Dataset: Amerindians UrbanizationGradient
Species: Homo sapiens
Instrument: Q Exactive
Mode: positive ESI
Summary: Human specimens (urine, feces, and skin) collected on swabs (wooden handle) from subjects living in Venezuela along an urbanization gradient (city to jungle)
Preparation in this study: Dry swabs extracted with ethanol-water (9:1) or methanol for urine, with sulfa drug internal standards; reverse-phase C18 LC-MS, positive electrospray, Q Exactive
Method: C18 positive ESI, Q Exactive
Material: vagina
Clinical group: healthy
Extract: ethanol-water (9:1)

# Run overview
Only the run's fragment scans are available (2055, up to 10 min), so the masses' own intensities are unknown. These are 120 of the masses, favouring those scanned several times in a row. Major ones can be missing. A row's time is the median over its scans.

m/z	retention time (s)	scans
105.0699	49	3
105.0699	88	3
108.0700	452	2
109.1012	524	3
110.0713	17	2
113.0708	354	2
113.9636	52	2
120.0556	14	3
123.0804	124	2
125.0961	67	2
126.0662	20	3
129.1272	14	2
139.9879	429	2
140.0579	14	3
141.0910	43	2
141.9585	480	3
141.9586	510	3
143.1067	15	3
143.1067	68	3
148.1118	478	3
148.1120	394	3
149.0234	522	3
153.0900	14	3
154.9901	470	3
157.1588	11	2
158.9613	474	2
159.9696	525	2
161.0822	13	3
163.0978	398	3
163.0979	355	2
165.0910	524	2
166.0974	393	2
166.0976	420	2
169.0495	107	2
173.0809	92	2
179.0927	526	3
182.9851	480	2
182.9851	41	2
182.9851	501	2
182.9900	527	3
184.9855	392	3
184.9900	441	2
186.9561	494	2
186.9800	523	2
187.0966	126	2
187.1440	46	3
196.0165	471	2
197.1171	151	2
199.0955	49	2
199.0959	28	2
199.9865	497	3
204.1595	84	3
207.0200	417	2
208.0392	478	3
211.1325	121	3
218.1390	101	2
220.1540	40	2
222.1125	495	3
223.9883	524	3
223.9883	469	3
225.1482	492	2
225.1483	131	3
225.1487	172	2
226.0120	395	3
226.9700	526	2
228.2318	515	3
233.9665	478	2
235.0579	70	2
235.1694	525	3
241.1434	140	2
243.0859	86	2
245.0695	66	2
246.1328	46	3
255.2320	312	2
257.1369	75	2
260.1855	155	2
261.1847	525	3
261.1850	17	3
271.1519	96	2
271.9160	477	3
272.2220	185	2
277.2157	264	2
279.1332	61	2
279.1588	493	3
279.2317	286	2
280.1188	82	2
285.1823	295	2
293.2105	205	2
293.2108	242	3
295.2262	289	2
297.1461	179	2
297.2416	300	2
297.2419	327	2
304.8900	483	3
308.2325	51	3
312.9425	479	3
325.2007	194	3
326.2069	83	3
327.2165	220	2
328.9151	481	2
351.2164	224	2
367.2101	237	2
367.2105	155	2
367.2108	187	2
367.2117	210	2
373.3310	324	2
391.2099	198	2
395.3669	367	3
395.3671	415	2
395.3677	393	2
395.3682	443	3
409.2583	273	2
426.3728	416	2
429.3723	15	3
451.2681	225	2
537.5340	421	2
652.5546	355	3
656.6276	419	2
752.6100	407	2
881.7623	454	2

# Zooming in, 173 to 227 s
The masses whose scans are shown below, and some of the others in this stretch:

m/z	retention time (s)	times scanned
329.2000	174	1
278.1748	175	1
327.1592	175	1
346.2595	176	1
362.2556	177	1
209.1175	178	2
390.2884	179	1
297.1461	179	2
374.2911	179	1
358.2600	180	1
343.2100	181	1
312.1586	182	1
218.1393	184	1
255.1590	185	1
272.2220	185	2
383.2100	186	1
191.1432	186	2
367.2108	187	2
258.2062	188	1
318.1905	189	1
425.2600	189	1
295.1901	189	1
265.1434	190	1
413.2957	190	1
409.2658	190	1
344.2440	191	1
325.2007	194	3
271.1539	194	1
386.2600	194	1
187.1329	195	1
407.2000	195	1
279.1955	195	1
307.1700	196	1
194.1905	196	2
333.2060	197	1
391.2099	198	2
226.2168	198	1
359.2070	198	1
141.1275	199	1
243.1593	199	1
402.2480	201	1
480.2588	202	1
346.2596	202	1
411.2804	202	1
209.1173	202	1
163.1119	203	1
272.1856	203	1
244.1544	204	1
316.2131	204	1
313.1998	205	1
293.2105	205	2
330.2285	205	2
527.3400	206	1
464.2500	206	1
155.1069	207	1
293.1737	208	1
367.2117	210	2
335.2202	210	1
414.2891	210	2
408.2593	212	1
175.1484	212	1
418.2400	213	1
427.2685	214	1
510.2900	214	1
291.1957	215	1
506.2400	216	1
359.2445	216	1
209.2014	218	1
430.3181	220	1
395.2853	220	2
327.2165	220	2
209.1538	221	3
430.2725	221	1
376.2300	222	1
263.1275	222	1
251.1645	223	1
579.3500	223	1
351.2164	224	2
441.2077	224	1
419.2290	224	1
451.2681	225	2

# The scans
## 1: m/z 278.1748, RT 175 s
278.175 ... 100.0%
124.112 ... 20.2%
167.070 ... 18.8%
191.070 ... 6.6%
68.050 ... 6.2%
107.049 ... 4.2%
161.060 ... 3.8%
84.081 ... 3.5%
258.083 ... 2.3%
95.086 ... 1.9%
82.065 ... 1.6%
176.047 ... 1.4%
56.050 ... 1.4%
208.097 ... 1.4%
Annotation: Ion formula C16H24NO3+; adduct and structure open. Estimated probability 0.99.

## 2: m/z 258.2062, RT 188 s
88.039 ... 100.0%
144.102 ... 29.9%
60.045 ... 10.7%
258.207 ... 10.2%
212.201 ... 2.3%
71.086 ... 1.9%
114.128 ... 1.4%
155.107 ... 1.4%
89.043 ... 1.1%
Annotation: C14H28NO3+; most likely C14H27NO3 as [M+H]+. No structure assigned. Estimated probability 0.91. Likely class: Carboxylic acids and derivatives.

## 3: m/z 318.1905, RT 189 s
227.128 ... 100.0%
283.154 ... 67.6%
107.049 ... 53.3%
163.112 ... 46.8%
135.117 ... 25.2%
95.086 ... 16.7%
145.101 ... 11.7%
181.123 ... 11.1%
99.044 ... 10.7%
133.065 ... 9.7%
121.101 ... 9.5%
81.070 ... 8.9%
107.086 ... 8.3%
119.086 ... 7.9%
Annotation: C15H28NO6+; most likely C15H24O6 as [M+NH4]+. No structure assigned. Estimated probability 0.96.

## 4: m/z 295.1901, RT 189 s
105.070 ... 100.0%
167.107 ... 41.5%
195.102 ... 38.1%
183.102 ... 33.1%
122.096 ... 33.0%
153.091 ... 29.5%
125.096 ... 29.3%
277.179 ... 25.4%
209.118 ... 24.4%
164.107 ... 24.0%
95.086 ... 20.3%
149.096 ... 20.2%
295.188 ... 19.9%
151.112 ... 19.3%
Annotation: Peaks explained: 277.179 C17H25O3+, 195.102 C11H15O3+, 183.102 C10H15O3+, 167.107 C10H15O2+, 153.091 C9H13O2+, 105.070 C8H9+. C17H27O4+; most likely C17H26O4 as [M+H]+. No structure assigned. Estimated probability 0.92.

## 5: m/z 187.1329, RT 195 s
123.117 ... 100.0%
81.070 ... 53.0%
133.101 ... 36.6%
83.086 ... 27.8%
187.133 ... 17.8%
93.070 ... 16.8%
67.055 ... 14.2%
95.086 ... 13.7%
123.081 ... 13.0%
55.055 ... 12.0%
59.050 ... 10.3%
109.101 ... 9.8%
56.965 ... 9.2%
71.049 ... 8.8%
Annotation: Assigned product ions: 123.117 C9H15+, 93.070 C7H9+, 83.086 C6H11+, 81.070 C6H9+. C10H19O3+; most likely C10H18O3 as [M+H]+. No structure assigned. Estimated probability 0.96.

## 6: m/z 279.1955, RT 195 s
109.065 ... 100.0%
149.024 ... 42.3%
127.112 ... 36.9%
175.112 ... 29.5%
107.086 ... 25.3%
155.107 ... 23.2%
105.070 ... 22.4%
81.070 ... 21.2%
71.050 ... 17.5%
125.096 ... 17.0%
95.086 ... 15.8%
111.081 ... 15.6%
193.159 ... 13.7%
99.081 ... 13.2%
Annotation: Assigned product ions: 175.112 C12H15O+, 127.112 C8H15O+, 109.065 C7H9O+, 107.086 C8H11+. Ion formula C17H27O3+; adduct and structure open. Estimated probability 0.99.

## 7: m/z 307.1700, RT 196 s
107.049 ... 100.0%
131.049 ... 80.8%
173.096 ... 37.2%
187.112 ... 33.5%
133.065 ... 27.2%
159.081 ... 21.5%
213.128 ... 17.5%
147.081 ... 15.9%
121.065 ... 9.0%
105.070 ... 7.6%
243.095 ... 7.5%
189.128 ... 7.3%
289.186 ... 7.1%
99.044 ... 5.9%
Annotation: Ion formula C21H23O2+; adduct and structure open. Estimated probability 0.98.

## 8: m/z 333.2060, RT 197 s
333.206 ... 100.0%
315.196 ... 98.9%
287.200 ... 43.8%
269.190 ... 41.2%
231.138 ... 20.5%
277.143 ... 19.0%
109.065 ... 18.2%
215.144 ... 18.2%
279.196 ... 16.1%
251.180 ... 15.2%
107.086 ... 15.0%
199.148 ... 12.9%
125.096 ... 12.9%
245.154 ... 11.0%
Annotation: Ion formula C20H29O4+; adduct and structure open. Estimated probability 1.00.

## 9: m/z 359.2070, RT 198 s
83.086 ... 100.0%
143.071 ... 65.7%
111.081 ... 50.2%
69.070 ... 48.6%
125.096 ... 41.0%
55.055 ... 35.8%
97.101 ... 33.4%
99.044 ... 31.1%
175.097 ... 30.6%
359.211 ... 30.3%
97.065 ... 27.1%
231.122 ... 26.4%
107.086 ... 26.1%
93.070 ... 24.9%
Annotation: Tentative composition C18H31O7+. Estimated probability 0.57.

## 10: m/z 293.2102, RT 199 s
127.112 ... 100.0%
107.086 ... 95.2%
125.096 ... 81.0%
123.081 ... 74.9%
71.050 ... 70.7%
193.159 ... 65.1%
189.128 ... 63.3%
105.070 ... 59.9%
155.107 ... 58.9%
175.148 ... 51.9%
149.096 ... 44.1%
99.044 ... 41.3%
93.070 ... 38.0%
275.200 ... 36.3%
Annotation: Ion formula C18H29O3+; adduct and structure open. Estimated probability 1.00.

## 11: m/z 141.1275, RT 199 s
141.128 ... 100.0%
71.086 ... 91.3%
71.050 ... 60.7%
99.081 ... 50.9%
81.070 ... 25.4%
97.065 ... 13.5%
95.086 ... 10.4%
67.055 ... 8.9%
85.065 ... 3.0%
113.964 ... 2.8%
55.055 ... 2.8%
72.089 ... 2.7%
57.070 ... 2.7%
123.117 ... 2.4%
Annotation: Ion formula C9H17O+; adduct and structure open. Estimated probability 1.00.

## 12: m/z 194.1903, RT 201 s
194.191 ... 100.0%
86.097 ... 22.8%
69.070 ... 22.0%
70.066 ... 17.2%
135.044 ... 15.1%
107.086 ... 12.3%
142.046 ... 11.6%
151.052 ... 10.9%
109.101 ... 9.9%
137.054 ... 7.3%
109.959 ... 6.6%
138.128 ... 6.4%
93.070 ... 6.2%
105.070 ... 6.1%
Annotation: Ion formula C13H24N+; adduct and structure open. Estimated probability 0.98.

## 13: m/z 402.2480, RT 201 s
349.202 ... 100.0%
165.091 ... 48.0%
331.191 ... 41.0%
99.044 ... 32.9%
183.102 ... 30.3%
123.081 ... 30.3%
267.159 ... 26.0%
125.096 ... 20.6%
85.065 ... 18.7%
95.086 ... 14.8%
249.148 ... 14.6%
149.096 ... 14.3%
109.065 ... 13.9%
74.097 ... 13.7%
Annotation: Assigned ions: 349.202 C20H29O5+, 331.191 C20H27O4+, 165.091 C10H13O2+, 99.044 C5H7O2+. C20H36NO7+; most likely C20H32O7 as [M+NH4]+. No structure assigned. Estimated probability 0.96.

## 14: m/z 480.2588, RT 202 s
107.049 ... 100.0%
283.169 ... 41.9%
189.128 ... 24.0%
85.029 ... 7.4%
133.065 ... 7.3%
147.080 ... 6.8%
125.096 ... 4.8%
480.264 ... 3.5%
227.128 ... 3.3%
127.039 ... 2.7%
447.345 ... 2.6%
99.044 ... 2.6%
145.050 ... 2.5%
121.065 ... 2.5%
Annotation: Neutral formula C25H34O8 ([M+NH4]+); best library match 2-[1,7-bis(4-hydroxyphenyl)heptan-3-yloxy]-6-(hydroxymethyl)oxane-3,4,5-triol, SMILES OCC1OC(OC(CCCCc2ccc(O)cc2)CCc2ccc(O)cc2)C(O)C(O)C1O. No standard was run, so an isomer is possible.

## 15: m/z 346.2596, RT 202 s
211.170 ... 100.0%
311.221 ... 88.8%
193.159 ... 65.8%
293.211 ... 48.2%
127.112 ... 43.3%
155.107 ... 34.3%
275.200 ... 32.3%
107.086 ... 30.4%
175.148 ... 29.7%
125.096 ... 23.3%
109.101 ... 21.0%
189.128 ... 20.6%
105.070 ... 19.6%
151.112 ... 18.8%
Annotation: C18H36NO5+; most likely C18H32O5 as [M+NH4]+. No structure assigned. Estimated probability 0.92.

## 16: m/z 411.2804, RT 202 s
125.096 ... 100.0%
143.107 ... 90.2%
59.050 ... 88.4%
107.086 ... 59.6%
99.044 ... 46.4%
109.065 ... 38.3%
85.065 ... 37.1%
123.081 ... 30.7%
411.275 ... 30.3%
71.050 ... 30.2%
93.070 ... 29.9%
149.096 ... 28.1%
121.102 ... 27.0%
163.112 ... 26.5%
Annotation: Low-mass fragments fit 107.086 C8H11+, 99.044 C5H7O2+, 85.065 C5H9O+, 71.050 C4H7O+, 59.050 C3H7O+.

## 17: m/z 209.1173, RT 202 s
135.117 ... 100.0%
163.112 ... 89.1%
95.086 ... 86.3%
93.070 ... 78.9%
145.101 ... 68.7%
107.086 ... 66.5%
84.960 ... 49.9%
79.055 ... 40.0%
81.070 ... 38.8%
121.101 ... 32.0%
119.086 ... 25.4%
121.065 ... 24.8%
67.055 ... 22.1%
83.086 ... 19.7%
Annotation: Ion formula C12H17O3+; adduct and structure open. Estimated probability 1.00.

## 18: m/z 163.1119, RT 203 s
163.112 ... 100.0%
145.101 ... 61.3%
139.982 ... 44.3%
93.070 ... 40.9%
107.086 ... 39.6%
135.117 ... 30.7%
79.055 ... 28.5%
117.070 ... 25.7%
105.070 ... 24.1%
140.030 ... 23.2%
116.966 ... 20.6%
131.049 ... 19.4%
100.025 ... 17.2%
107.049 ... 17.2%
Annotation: Assigned product ions: 145.101 C11H13+, 107.086 C8H11+, 93.070 C7H9+. Ion formula C11H15O+; adduct and structure open. Estimated probability 1.00.

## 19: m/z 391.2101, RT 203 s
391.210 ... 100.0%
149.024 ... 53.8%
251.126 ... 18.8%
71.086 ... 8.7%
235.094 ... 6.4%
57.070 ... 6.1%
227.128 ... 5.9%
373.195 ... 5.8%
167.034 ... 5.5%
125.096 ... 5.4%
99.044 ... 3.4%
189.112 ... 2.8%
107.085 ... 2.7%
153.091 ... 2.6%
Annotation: C20H32NaO6+; most likely C20H32O6 as [M+Na]+. No structure assigned. Estimated probability 0.75.

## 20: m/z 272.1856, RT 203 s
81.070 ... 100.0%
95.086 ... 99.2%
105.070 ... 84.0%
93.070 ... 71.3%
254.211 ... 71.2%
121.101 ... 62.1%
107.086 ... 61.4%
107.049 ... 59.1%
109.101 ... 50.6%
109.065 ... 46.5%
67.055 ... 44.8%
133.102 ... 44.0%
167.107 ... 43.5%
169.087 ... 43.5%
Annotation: Ion formula C14H26NO4+; adduct and structure open. Estimated probability 1.00.

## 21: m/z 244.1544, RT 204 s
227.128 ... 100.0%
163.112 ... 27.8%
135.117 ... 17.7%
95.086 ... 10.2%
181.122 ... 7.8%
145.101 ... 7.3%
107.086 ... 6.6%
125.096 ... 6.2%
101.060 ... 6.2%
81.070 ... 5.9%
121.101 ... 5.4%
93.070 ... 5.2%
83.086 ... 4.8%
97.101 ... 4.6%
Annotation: Fragment formulas: 227.128 C12H19O4+, 163.112 C11H15O+, 135.117 C10H15+, 95.086 C7H11+. Ion formula C12H22NO4+; adduct and structure open. Estimated probability 1.00.

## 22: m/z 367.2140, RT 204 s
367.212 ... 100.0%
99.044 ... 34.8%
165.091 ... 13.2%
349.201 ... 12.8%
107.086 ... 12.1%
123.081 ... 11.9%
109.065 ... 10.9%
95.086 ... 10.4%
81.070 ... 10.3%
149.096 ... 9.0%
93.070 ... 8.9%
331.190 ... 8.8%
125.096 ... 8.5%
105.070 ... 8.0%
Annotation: C20H31O6+; most likely C20H30O6 as [M+H]+. No structure assigned. Estimated probability 0.82.

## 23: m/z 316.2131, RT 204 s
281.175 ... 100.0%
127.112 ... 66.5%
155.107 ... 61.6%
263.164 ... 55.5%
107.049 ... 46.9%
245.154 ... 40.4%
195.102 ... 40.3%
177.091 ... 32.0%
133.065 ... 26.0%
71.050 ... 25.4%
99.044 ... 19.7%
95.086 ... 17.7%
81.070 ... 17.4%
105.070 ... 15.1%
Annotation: C16H30NO5+; most likely C16H26O5 as [M+NH4]+. No structure assigned. Estimated probability 1.00.

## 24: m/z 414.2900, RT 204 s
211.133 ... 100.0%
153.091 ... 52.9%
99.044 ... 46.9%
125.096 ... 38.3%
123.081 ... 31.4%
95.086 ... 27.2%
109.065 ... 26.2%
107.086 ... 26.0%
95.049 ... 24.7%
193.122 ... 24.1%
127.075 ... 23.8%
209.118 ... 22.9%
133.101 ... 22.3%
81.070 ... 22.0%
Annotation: Low-mass fragments fit 107.086 C8H11+, 95.086 C7H11+, 81.070 C6H9+.

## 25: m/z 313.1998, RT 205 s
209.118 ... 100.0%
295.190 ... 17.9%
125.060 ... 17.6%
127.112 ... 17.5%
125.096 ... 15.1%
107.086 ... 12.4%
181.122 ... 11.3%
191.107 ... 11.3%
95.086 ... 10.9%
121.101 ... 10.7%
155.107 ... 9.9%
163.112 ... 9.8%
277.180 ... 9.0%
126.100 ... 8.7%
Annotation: Ion formula C17H29O5+; adduct and structure open. Estimated probability 0.99.

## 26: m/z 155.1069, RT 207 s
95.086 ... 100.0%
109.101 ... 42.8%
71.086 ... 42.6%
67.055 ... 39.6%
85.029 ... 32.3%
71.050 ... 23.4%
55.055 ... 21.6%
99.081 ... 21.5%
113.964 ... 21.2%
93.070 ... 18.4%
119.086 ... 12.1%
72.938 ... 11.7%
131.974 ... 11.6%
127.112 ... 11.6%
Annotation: Ion formula C9H15O2+; adduct and structure open. Estimated probability 1.00.

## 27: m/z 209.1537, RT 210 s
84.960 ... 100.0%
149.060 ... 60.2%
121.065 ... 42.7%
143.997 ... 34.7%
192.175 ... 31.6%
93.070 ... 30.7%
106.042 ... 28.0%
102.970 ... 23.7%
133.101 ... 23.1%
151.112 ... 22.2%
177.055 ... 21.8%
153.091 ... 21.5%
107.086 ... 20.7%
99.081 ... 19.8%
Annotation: Neutral losses: C4H8 to 153.091. Low-mass fragments fit 107.086 C8H11+, 99.081 C6H11O+, 93.070 C7H9+.

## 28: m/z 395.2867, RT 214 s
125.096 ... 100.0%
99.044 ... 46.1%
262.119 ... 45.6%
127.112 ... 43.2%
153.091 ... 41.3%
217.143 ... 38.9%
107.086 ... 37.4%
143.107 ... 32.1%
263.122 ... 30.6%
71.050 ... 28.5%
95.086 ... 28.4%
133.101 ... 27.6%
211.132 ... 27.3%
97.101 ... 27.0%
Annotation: Low-mass fragments fit 107.086 C8H11+, 97.101 C7H13+, 95.086 C7H11+, 71.050 C4H7O+.

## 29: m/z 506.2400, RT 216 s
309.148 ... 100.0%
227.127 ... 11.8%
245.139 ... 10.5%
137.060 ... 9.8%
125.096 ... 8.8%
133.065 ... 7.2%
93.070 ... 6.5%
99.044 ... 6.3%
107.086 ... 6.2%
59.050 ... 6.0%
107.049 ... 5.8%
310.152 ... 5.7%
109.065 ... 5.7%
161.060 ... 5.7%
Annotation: Peaks explained: 309.148 C20H21O3+, 245.139 C12H21O5+, 227.127 C12H19O4+, 137.060 C8H9O2+. C26H36NO9+; most likely C26H32O9 as [M+NH4]+. No structure assigned. Estimated probability 0.94.

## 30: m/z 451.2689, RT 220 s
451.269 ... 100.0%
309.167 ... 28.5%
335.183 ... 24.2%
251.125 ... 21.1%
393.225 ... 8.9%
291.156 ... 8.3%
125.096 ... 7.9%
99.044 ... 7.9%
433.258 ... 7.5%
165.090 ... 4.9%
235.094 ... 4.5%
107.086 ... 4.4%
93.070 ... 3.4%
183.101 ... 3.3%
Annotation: Tentative composition C25H39O7+. A better scan would help confirm this.

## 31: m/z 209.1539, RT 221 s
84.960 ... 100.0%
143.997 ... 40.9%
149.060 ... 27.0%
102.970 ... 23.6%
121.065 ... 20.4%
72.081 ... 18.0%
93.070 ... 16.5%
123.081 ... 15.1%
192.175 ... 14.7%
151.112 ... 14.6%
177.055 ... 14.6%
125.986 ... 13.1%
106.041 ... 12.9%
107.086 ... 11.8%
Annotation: Tentative composition C13H21O2+. Much of the strong signal is not assigned to this ion.

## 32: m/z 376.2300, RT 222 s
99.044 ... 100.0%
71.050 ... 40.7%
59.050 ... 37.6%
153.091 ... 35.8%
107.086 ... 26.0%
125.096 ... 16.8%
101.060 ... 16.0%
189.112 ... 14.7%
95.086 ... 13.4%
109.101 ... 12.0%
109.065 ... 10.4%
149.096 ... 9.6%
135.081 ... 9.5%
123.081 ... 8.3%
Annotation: Ranked ion formulas (unconfirmed): C22H34NO2S+, score 0.18. Low-mass fragments fit 109.101 C8H13+, 107.086 C8H11+, 95.086 C7H11+, 71.050 C4H7O+, 59.050 C3H7O+.

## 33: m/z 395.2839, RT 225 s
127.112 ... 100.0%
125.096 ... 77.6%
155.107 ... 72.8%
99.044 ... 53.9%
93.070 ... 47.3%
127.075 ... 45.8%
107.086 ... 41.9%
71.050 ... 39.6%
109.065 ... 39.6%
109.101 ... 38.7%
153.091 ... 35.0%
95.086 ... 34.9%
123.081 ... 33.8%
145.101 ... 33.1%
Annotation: Low-mass fragments fit 109.101 C8H13+, 107.086 C8H11+, 95.086 C7H11+, 93.070 C7H9+, 71.050 C4H7O+.

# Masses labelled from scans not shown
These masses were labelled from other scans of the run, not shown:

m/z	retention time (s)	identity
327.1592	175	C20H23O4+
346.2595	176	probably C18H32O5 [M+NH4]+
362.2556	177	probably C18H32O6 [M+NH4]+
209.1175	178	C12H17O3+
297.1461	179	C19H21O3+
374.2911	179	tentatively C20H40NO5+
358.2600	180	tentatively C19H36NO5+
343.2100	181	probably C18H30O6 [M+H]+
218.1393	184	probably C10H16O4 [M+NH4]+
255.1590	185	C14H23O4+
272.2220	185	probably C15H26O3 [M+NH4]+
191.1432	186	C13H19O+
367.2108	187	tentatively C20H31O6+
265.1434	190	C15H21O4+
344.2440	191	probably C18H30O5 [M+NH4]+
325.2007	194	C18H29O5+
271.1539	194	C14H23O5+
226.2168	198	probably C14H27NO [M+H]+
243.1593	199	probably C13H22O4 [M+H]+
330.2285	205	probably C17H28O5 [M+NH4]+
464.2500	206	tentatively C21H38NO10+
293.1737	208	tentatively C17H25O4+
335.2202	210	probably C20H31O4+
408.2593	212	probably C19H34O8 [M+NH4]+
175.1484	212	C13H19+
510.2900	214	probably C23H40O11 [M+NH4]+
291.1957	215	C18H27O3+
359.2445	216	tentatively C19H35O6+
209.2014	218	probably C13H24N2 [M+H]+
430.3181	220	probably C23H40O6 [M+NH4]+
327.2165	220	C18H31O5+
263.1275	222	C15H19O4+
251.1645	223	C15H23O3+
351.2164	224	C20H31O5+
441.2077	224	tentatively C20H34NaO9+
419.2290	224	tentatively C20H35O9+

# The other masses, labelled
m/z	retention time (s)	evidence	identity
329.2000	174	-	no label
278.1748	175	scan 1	C16H24NO3+
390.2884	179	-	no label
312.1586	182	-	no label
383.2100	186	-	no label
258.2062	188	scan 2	probably C14H27NO3 [M+H]+
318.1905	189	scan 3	probably C15H24O6 [M+NH4]+
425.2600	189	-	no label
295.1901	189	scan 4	probably C17H26O4 [M+H]+
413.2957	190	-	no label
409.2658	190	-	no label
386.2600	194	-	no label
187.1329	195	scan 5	probably C10H18O3 [M+H]+
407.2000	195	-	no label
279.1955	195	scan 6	C17H27O3+
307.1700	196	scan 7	C21H23O2+
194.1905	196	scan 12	C13H24N+
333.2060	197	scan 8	C20H29O4+
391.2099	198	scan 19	probably C20H32O6 [M+Na]+
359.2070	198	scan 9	tentatively C18H31O7+
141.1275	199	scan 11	C9H17O+
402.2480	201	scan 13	probably C20H32O7 [M+NH4]+
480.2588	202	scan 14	putatively 2-[1,7-bis(4-hydroxyphenyl)heptan-3-yloxy]-6-(hydroxymethyl)oxane-3,4,5-triol or an isomer, C25H34O8 [M+NH4]+
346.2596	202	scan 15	probably C18H32O5 [M+NH4]+
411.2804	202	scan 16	no label
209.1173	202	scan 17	C12H17O3+
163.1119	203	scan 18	C11H15O+
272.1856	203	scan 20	C14H26NO4+
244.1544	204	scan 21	C12H22NO4+
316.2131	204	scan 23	probably C16H26O5 [M+NH4]+
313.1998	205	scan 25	C17H29O5+
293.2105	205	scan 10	C18H29O3+
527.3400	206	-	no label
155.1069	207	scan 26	C9H15O2+
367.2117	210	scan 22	probably C20H30O6 [M+H]+
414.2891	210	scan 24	no label
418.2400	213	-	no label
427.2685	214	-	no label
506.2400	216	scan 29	probably C26H32O9 [M+NH4]+
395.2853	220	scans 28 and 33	no label
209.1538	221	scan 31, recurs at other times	tentatively C13H21O2+ (the spectrum may be mixed) (perhaps background, or a peak's tail)
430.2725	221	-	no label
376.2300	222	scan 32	no label
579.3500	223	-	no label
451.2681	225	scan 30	tentatively C25H39O7+